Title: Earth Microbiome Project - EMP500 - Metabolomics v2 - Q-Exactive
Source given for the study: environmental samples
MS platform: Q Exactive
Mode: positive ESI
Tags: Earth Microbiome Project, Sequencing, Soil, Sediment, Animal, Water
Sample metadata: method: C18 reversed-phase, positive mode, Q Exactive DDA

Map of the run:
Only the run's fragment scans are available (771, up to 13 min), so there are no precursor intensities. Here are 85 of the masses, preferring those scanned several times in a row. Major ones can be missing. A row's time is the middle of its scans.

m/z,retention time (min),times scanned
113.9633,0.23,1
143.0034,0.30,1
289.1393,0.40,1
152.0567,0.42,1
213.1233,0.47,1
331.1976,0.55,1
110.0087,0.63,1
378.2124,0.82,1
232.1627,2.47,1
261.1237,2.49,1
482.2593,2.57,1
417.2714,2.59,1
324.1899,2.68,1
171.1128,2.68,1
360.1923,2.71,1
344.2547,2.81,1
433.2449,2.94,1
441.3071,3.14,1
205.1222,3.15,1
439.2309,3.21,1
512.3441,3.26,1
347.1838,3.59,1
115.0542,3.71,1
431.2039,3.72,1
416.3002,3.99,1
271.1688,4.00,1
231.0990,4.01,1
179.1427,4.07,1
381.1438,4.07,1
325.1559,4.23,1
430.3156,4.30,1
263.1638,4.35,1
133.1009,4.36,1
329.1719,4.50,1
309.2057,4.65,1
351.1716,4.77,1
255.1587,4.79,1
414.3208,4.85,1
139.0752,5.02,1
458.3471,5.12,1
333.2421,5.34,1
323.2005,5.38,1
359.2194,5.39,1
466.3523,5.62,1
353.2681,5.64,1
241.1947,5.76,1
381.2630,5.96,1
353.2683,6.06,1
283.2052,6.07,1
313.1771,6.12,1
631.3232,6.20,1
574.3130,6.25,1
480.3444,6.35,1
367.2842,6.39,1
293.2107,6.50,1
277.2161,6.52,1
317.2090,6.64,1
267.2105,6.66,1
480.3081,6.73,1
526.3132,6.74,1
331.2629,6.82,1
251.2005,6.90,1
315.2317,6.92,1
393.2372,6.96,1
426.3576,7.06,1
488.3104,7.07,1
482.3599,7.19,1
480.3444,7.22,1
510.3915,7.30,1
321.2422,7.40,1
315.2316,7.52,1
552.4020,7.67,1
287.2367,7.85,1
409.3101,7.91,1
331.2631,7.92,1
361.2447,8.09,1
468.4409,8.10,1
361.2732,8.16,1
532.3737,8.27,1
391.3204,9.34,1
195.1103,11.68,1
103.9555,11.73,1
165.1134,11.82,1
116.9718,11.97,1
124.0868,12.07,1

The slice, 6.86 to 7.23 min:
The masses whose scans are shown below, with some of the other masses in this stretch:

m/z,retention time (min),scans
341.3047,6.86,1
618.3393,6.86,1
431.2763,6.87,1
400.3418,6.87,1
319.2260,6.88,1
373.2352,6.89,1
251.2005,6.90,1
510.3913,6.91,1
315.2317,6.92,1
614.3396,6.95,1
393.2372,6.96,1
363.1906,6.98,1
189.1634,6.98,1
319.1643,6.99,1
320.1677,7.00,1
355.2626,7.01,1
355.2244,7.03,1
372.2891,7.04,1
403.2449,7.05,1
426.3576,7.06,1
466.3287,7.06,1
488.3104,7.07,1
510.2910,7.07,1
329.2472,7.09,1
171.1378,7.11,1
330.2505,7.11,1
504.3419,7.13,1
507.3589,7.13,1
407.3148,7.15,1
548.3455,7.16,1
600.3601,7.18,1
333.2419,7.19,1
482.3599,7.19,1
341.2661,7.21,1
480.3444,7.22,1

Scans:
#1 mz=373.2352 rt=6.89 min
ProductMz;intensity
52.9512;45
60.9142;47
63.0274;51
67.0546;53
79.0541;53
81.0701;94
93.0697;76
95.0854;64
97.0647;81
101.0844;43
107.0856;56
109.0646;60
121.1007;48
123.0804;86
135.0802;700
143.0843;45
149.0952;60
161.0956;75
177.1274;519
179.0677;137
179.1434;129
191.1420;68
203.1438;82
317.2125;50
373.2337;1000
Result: Best ion formula, uncertain: C21H34NaO4+. A better scan would help confirm this.
Peak formulas, by exact mass:
- 373.2337 = C21H34NaO4+ (precursor)
- 203.1438 = C14H19O+
- 191.1420 = C13H19O+
- 179.1434 = C12H19O+
- 179.0677 = C8H12NaO3+
- 177.1274 = C12H17O+
- 161.0956 = C11H13O+
- 149.0952 = C10H13O+
- 135.0802 = C9H11O+
- 123.0804 = C8H11O+
- 121.1007 = C9H13+
- 109.0646 = C7H9O+
- 107.0856 = C8H11+
- 97.0647 = C6H9O+
- 95.0854 = C7H11+
- 93.0697 = C7H9+
- 81.0701 = C6H9+
- 79.0541 = C6H7+
- 67.0546 = C5H7+

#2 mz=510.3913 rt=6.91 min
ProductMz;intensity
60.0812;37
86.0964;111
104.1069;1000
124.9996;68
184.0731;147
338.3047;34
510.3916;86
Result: Likely formula C26H56NO6P ([M+H]+, ion C26H57NO6P+). Likely class: Glycerophospholipids.
Peak formulas, by exact mass:
- 510.3916 = C26H57NO6P+ (precursor)
- 184.0731 = C5H15NO4P+
- 124.9996 = C2H6O4P+
- 104.1069 = C5H14NO+
- 86.0964 = C5H12N+

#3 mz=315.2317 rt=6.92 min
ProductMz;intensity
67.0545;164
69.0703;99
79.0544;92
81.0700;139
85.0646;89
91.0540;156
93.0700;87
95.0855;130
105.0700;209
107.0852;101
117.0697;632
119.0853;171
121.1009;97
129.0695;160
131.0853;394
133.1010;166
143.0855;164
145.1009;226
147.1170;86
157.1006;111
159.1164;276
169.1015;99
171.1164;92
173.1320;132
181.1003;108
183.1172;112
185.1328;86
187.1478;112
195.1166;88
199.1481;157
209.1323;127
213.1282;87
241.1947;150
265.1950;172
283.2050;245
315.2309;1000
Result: A weak lead: FA 20:5;O methyl ester, C21H32O3, [M+H-H2O]+.
Peak formulas, by exact mass:
- 315.2309 = C21H31O2+ (precursor)
- 283.2050 = C20H27O+
- 265.1950 = C20H25+
- 241.1947 = C18H25+
- 213.1282 = C15H17O+
- 199.1481 = C15H19+
- 187.1478 = C14H19+
- 185.1328 = C14H17+
- 183.1172 = C14H15+
- 173.1320 = C13H17+
- 171.1164 = C13H15+
- 169.1015 = C13H13+
- 159.1164 = C12H15+
- 157.1006 = C12H13+
- 147.1170 = C11H15+
- 145.1009 = C11H13+
- 143.0855 = C11H11+
- 133.1010 = C10H13+
- 131.0853 = C10H11+
- 129.0695 = C10H9+
- 121.1009 = C9H13+
- 119.0853 = C9H11+
- 117.0697 = C9H9+
- 107.0852 = C8H11+
- 105.0700 = C8H9+
- 95.0855 = C7H11+
- 93.0700 = C7H9+
- 91.0540 = C7H7+
- 85.0646 = C5H9O+
- 81.0700 = C6H9+
- 79.0544 = C6H7+
- 69.0703 = C5H9+
- 67.0545 = C5H7+

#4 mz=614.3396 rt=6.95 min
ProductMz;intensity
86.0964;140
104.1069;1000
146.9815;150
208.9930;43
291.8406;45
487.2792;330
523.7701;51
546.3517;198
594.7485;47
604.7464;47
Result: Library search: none. Formula: undetermined. Low-mass fragments fit 104.1069 C5H14NO+, 86.0964 C5H12N+.

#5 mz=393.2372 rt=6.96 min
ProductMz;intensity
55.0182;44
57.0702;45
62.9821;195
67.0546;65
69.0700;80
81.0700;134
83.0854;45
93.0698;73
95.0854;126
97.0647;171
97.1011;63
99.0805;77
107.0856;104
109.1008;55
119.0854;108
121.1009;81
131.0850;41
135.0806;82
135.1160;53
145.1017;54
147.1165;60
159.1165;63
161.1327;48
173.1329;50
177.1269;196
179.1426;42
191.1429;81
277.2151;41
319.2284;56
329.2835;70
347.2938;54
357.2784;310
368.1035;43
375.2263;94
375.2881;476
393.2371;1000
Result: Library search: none. Formula: undetermined. Neutral losses: H2O to 375.2263. Low-mass fragments fit 173.1329 C13H17+, 161.1327 C12H17+, 159.1165 C12H15+, 147.1165 C11H15+, 135.0806 C9H11O+, 131.0850 C10H11+, 121.1009 C9H13+, 119.0854 C9H11+, 109.1008 C8H13+, 107.0856 C8H11+, 99.0805 C6H11O+, 97.1011 C7H13+, 97.0647 C6H9O+, 95.0854 C7H11+, 93.0698 C7H9+, 83.0854 C6H11+, 81.0700 C6H9+, 69.0700 C5H9+, 67.0546 C5H7+, 57.0702 C4H9+, 55.0182 C3H3O+.

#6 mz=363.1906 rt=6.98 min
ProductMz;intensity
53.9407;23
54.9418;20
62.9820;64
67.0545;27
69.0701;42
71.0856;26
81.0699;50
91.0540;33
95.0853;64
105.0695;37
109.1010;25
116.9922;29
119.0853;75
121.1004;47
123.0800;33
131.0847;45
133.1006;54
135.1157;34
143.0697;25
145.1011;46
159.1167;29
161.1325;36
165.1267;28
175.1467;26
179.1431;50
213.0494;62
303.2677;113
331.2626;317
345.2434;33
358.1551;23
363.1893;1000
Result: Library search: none. Formula: undetermined. Low-mass fragments fit 161.1325 C12H17+, 159.1167 C12H15+, 145.1011 C11H13+, 143.0697 C7H11O3+, 123.0800 C8H11O+, 119.0853 C9H11+, 109.1010 C8H13+, 105.0695 C8H9+, 95.0853 C7H11+, 91.0540 C7H7+, 81.0699 C6H9+, 71.0856 C5H11+, 69.0701 C5H9+, 67.0545 C5H7+.

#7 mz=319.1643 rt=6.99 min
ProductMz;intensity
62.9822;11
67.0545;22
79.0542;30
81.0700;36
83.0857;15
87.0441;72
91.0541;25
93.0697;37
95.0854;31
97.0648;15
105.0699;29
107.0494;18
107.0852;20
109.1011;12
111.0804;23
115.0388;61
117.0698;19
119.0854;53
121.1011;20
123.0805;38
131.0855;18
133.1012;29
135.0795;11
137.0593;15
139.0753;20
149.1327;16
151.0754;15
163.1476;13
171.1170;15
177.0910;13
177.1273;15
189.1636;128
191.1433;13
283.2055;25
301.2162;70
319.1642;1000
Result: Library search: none. Formula: undetermined. Low-mass fragments fit 171.1170 C13H15+, 163.1476 C12H19+, 151.0754 C9H11O2+, 149.1327 C11H17+, 139.0753 C8H11O2+, 133.1012 C10H13+, 131.0855 C10H11+, 123.0805 C8H11O+, 121.1011 C9H13+, 119.0854 C9H11+, 117.0698 C9H9+, 115.0388 C5H7O3+, 111.0804 C7H11O+, 109.1011 C8H13+, 107.0852 C8H11+, 107.0494 C7H7O+, 105.0699 C8H9+, 97.0648 C6H9O+, 95.0854 C7H11+, 93.0697 C7H9+, 91.0541 C7H7+, 87.0441 C4H7O2+, 83.0857 C6H11+, 81.0700 C6H9+, 79.0542 C6H7+, 67.0545 C5H7+.

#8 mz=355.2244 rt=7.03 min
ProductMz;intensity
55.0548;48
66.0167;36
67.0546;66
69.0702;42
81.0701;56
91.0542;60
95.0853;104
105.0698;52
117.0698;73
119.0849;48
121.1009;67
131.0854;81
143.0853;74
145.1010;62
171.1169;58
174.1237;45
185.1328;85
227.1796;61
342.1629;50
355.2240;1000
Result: Likely formula C21H32O3 ([M+Na]+, ion C21H32NaO3+).
Peak formulas, by exact mass:
- 355.2240 = C21H32NaO3+ (precursor)
- 227.1796 = C17H23+
- 185.1328 = C14H17+
- 171.1169 = C13H15+
- 145.1010 = C11H13+
- 143.0853 = C11H11+
- 131.0854 = C10H11+
- 121.1009 = C9H13+
- 119.0849 = C9H11+
- 117.0698 = C9H9+
- 105.0698 = C8H9+
- 95.0853 = C7H11+
- 91.0542 = C7H7+
- 81.0701 = C6H9+
- 69.0702 = C5H9+
- 67.0546 = C5H7+
- 55.0548 = C4H7+
Ranked candidates for C21H32O3 [M+Na]+:
- Alfaxalone, CC(=O)C1CCC2C3CCC4CC(O)CCC4(C)C3C(=O)CC12C 0.14
- 17alpha-hydroxypregnenolone, CC(=O)C1(O)CCC2C3CC=C4CC(O)CCC4(C)C3CCC21C 0.09
- 21-Hydroxypregnenolone, CC12CCC(O)CC1=CCC1C2CCC2(C)C(C(=O)CO)CCC12 0.04
- CC(=O)C1CC(O)C2C3CC=C4CC(O)CCC4(C)C3CCC12C 0.03
- something else 0.70

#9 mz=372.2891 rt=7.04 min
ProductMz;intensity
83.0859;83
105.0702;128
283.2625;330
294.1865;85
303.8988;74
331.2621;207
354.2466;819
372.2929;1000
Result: Best ion formula, uncertain: C24H38NO2+. A better scan would help confirm this.

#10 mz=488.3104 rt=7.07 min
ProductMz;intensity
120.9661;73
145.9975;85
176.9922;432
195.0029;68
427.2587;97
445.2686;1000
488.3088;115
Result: Probably LPE O-18:1, C23H48NO6P, as [M+Na]+.
Peak formulas, by exact mass:
- 488.3088 = C23H48NNaO6P+ (precursor)
- 445.2686 = C21H43NaO6P+
- 427.2587 = C21H41NaO5P+
- 195.0029 = C3H9NaO6P+
- 176.9922 = C3H7NaO5P+
- 145.9975 = C2H6NNaO3P+

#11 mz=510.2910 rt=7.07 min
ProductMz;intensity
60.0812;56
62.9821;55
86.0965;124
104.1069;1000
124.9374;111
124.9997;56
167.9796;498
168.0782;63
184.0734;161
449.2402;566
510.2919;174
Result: Appears at about the same time as scan 10, and the two masses fit one molecule, C23H48NO6P, as [M+Na]+ there and [M+2Na-H]+ here. Without that clue: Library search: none. Formula: undetermined. Low-mass fragments fit 104.1069 C5H14NO+, 86.0965 C5H12N+, 60.0812 C3H10N+.

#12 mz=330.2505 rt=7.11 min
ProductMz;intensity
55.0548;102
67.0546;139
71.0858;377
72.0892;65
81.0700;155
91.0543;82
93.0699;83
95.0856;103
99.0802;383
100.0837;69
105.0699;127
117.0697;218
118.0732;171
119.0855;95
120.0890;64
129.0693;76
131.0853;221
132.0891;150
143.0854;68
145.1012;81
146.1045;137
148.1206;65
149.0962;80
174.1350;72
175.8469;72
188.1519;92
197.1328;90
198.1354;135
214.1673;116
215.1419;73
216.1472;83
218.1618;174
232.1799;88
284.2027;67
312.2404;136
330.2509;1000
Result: The ion is C22H33O2+. The selected precursor is its M+1 isotope peak.

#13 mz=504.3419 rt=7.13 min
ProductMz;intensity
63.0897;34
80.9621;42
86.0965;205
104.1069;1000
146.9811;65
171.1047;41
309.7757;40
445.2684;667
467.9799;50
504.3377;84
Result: A weak lead: LPC O-16:0, C24H52NO6P, [M+Na]+.
Peak formulas, by exact mass:
- 504.3377 = C24H52NNaO6P+ (precursor)
- 445.2684 = C21H43NaO6P+
- 146.9811 = C2H5NaO4P+
- 104.1069 = C5H14NO+
- 86.0965 = C5H12N+

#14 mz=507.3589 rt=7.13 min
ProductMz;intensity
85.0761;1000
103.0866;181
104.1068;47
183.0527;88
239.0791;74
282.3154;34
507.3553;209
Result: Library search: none. Ranked ion formulas (unconfirmed): C27H52N2NaO3S+ 0.13. Low-mass fragments fit 103.0866 C4H11N2O+, 85.0761 C4H9N2+.

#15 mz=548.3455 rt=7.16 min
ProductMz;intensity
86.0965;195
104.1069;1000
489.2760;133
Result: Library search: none. Formula: undetermined. Low-mass fragments fit 104.1069 C5H14NO+, 86.0965 C5H12N+.

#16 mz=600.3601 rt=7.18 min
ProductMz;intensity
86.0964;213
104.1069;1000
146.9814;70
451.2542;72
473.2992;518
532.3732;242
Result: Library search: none. Formula: undetermined. Low-mass fragments fit 104.1069 C5H14NO+, 86.0964 C5H12N+.

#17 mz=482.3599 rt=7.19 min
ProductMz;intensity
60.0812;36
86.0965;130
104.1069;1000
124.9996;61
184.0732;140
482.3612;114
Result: Comes out with scan 13, and the two masses fit one molecule, C24H52NO6P, as [M+Na]+ there and [M+H]+ here. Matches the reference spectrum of LPC O-16:0: C24H52NO6P, ion [M+H]+.
Peak formulas, by exact mass:
- 482.3612 = C24H53NO6P+ (precursor)
- 184.0732 = C5H15NO4P+
- 124.9996 = C2H6O4P+
- 104.1069 = C5H14NO+
- 86.0965 = C5H12N+
- 60.0812 = C3H10N+

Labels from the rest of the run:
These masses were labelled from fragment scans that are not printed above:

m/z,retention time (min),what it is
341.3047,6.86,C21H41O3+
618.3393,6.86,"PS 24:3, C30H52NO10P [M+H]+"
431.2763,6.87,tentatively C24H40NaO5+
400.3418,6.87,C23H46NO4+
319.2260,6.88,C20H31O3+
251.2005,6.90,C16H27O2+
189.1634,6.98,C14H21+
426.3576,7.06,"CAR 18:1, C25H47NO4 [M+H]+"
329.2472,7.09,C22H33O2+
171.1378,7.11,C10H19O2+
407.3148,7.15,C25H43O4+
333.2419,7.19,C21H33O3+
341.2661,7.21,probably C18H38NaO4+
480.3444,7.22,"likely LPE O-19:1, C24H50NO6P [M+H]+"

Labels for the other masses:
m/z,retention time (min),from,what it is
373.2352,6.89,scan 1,tentatively C21H34NaO4+
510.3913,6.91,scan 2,probably C26H56NO6P [M+H]+
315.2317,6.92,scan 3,"tentatively FA 20:5;O methyl ester, C21H32O3 [M+H-H2O]+"
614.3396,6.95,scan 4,unlabelled
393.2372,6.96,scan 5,unlabelled
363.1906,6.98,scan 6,unlabelled
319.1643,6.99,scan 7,unlabelled
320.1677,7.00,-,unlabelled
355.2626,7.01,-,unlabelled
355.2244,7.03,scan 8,probably C21H32O3 [M+Na]+
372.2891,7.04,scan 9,tentatively C24H38NO2+
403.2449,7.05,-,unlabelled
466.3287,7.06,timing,probably [M+H]+ of the molecule that gives 488.3104 (likely LPE O-18:1)
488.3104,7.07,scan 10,"likely LPE O-18:1, C23H48NO6P [M+Na]+"
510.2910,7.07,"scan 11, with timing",probably [M+2Na-H]+ of the molecule that gives 488.3104 (likely LPE O-18:1)
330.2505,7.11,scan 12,perhaps an isotope peak of C22H33O2+
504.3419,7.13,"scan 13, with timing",probably [M+Na]+ of the molecule that gives 482.3599 (putatively LPC O-16:0)
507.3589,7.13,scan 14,unlabelled
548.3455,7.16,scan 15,unlabelled
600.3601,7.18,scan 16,unlabelled
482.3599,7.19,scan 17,"putatively LPC O-16:0, C24H52NO6P [M+H]+"

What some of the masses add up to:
- At 7.07 min, 3 masses probably come from one molecule, likely LPE O-18:1 (C23H48NO6P): 488.3104 [M+Na]+, 466.3287 [M+H]+ and 510.2910 [M+2Na-H]+.
- At 7.19 min, 2 masses probably come from one molecule, putatively LPC O-16:0 (C24H52NO6P): 482.3599 [M+H]+ and 504.3419 [M+Na]+.